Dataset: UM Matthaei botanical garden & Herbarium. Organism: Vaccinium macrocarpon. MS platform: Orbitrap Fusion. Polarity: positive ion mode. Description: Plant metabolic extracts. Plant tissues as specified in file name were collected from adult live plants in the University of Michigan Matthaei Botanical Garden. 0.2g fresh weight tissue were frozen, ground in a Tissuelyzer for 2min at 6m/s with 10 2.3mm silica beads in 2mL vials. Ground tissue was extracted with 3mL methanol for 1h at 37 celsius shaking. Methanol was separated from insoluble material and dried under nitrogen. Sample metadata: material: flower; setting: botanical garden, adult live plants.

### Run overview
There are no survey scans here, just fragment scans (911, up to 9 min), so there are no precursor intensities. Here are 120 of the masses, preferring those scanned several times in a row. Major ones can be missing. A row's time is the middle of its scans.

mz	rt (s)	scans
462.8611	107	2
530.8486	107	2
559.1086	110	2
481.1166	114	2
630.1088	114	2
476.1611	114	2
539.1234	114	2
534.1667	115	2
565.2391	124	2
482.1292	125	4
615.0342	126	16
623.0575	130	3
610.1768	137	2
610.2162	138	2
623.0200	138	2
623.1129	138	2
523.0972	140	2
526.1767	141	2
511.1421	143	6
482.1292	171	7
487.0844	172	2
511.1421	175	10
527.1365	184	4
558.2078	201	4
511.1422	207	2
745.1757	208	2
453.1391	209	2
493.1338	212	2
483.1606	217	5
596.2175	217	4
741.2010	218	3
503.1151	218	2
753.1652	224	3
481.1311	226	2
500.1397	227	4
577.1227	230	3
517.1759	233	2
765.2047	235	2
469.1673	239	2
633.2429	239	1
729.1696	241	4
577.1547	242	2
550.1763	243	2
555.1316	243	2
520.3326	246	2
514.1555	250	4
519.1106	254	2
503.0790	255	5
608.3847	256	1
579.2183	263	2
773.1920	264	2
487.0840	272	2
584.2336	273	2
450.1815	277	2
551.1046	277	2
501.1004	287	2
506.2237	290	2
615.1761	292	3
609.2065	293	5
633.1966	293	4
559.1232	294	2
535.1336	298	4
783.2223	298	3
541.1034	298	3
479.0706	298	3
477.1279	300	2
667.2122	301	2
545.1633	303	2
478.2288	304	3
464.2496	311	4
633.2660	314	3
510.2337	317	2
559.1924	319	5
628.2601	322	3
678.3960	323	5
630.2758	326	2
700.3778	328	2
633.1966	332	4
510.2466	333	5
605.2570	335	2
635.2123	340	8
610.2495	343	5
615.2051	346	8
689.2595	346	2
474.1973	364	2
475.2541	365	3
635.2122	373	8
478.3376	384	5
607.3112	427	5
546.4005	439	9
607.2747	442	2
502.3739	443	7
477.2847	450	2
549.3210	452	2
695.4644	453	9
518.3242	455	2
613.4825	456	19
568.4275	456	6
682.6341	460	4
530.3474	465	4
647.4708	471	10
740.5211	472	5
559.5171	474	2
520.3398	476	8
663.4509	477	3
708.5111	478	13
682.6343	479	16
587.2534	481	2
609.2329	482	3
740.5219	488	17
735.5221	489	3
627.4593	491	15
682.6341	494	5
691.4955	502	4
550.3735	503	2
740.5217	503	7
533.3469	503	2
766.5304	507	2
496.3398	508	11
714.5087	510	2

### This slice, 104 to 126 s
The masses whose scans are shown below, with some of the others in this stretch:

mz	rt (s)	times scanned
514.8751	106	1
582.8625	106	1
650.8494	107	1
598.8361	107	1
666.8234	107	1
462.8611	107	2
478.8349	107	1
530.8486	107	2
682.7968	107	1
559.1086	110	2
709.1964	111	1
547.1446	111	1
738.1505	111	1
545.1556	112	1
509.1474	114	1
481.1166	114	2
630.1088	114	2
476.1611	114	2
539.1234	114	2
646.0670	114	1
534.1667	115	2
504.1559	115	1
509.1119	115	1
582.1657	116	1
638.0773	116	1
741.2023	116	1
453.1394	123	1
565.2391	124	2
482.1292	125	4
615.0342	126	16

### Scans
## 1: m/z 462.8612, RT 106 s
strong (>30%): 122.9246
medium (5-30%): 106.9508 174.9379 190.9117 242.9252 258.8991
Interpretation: Likely inorganic or metal-containing ion. Confidence 0.80.

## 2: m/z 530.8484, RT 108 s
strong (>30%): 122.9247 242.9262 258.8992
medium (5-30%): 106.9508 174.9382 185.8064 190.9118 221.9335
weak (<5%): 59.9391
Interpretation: Likely inorganic or metal-containing ion. Confidence 0.80.

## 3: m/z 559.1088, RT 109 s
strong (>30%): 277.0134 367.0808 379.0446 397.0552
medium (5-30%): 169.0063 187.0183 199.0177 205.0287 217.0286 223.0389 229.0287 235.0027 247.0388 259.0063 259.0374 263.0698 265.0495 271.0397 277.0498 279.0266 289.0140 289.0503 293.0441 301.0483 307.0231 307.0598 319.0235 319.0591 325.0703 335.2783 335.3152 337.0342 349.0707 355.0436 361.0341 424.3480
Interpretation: Precursor loses C6H10O5 to 397.0552, C6H12O6 to 379.0446, C12H20O10 to 235.0027. Tentative composition C26H23O14+. Another ion of the same compound would help confirm this. Confidence 0.53.

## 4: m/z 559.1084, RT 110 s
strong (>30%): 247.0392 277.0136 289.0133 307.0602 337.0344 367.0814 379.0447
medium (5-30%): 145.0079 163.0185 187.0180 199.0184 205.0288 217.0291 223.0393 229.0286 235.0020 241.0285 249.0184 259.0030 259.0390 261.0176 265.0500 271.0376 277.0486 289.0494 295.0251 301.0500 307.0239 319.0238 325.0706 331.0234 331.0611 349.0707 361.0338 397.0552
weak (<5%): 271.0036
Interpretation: Precursor ion composition C26H23O14+; no structure assigned.

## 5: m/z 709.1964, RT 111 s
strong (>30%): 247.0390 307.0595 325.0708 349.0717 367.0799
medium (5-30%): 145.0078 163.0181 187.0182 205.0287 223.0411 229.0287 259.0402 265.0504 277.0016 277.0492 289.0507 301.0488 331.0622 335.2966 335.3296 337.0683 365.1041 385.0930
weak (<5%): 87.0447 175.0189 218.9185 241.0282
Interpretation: Precursor loses C12H20O10 to 385.0930. Tentative composition C32H37O18+. Confidence 0.83.

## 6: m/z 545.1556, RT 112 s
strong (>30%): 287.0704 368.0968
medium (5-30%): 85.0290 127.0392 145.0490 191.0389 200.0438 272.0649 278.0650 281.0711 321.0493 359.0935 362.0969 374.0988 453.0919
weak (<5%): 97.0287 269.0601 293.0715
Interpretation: Low-mass fragments fit 127.0392 C6H7O3+, 85.0290 C4H5O2+.

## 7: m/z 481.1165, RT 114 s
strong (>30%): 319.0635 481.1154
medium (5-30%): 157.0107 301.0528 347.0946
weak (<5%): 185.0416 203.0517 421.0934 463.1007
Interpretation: Likely formula C16H26O15 ([M+Na]+, ion C16H26NaO15+). Confidence 0.99.
Possible structures for C16H26O15 [M+Na]+ (probability): O=C(O)CC(O)C(=O)OCC1OC(O)C(O)C(O)C1OC1OC(CO)C(O)C(O)C1O (13%) | O=C(O)CC(O)C(=O)OCC1(OC2OC(CO)C(O)C(O)C2O)OC(CO)C(O)C1O (6%) | O=C(O)CC(OC1OC(COC2OC(CO)C(O)C(O)C2O)C(O)C(O)C1O)C(=O)O (5%) | not listed (76%)

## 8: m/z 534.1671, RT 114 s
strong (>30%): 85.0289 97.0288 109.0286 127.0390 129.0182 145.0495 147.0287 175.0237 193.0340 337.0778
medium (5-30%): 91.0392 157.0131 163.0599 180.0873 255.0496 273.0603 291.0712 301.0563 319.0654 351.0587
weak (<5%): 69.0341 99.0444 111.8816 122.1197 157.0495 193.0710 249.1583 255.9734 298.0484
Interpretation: Likely formula C18H28O17 ([M+NH4]+, ion C18H32NO17+). Confidence 0.96.
Possible structures for C18H28O17 [M+NH4]+ (probability): O=C(O)CC(O)(CC(=O)OCC1OC(OC2(CO)OC(CO)C(O)C2O)C(O)C(O)C1O)C(=O)O (13%) | O=C(O)CC(O)(CC(=O)OC1C(O)C(CO)OC1(CO)OC1OC(CO)C(O)C(O)C1O)C(=O)O (6%) | O=C(O)CC(O)(CC(=O)OC1C(OC2C(CO)OC(O)C(O)C2O)OC(CO)C(O)C1O)C(=O)O (5%) | O=C(O)CC(O)(CC(=O)OCC1(OC2OC(CO)C(O)C(O)C2O)OC(CO)C(O)C1O)C(=O)O (5%) | O=C(O)CC(O)(CC(=O)OC1C(O)C(CO)OC(OC2OC(CO)C(O)C(O)C2O)C1O)C(=O)O (5%) | not listed (66%)

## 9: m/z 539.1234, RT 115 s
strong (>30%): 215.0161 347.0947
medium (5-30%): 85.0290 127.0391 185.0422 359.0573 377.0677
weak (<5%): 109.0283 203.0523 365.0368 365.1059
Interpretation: Appears at about the same time as scan 8, and together they fit one molecule, C18H28O17, as [M+NH4]+ there and [M+Na]+ here. Without that clue: Low-mass fragments fit 127.0391 C6H7O3+, 85.0290 C4H5O2+. Tentative formulas, best first: C19H24N4NaO13+, score 0.14.

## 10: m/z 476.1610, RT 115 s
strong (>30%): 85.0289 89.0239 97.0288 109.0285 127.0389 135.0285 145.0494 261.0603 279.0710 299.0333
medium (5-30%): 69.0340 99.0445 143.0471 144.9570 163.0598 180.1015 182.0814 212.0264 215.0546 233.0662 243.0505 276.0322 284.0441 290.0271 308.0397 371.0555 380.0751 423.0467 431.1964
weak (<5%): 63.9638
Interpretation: Elutes with scan 7, and together they fit one molecule, C16H26O15, as [M+Na]+ there and [M+NH4]+ here. So this ion is probably C16H30NO15+.
Possible structures for C16H26O15 [M+NH4]+ (probability): O=C(O)CC(O)C(=O)OCC1OC(O)C(O)C(O)C1OC1OC(CO)C(O)C(O)C1O (11%) | O=C(O)CC(O)C(=O)OCC1(OC2OC(CO)C(O)C(O)C2O)OC(CO)C(O)C1O (5%) | O=C(O)CC(O)C(=O)OCC1OC(OC2(CO)OC(CO)C(O)C2O)C(O)C(O)C1O (in silico) (4%) | not listed (80%)

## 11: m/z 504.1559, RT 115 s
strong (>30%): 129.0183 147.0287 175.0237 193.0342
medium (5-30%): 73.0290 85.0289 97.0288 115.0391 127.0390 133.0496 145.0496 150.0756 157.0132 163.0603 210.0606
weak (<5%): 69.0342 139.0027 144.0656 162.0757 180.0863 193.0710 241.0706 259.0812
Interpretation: Likely formula C17H26O16 ([M+NH4]+, ion C17H30NO16+). Confidence 0.99.

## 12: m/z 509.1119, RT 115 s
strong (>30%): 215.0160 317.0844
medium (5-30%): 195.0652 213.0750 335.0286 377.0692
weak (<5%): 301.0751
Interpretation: Elutes with scan 11, and together they fit one molecule, C17H26O16, as [M+NH4]+ there and [M+Na]+ here. That would make the ion C17H26NaO16+.

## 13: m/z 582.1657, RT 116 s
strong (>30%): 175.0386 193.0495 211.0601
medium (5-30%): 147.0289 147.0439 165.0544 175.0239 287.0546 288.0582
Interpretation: Low-mass fragments fit 147.0289 C5H7O5+. Tentative formulas, best first: C22H32NO17+, score 0.80.

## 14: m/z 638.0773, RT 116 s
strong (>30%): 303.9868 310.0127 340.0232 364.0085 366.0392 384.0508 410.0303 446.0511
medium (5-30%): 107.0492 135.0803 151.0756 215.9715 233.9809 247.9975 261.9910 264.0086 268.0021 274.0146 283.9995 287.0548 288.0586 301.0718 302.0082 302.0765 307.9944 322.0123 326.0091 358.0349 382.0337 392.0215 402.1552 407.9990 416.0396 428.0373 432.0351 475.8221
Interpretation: Low-mass fragments fit 135.0803 C9H11O+, 107.0492 C7H7O+.

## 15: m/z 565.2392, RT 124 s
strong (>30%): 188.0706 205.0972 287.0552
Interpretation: Tentative composition C27H37N2O11+. This scan alone may not settle the call. Confidence 0.70.

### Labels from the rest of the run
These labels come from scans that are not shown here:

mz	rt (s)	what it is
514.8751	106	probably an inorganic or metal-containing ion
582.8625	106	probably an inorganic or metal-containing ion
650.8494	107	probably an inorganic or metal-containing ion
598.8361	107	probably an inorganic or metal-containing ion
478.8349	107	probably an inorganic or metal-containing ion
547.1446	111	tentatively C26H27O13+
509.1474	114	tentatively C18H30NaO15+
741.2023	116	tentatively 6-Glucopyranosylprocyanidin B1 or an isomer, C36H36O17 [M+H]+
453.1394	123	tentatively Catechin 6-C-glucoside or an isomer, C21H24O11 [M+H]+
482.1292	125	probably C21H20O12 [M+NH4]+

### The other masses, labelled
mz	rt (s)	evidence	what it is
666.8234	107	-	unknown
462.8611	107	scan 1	probably an inorganic or metal-containing ion
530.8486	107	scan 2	probably an inorganic or metal-containing ion
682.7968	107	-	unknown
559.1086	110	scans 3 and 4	tentatively C26H23O14+
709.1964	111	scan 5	tentatively C32H37O18+
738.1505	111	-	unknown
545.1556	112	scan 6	unknown
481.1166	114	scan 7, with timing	probably [M+Na]+ of the molecule that gives 476.1611 (C16H26O15)
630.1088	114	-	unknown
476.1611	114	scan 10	probably C16H26O15 [M+NH4]+
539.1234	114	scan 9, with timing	probably [M+Na]+ of the molecule that gives 534.1667 (C18H28O17)
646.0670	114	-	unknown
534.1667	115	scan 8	probably C18H28O17 [M+NH4]+
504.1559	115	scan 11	probably C17H26O16 [M+NH4]+
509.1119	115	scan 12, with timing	probably [M+Na]+ of the molecule that gives 504.1559 (C17H26O16)
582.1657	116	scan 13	unknown
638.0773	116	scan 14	unknown
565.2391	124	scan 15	tentatively C27H37N2O11+
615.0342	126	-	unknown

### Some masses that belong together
- At 114 s, 2 masses probably come from one molecule, C16H26O15: 476.1611 [M+NH4]+ and 481.1166 [M+Na]+.
- At 115 s, 2 masses probably come from one molecule, C18H28O17: 534.1667 [M+NH4]+ and 539.1234 [M+Na]+.
- At 115 s, 2 masses probably come from one molecule, C17H26O16: 504.1559 [M+NH4]+ and 509.1119 [M+Na]+.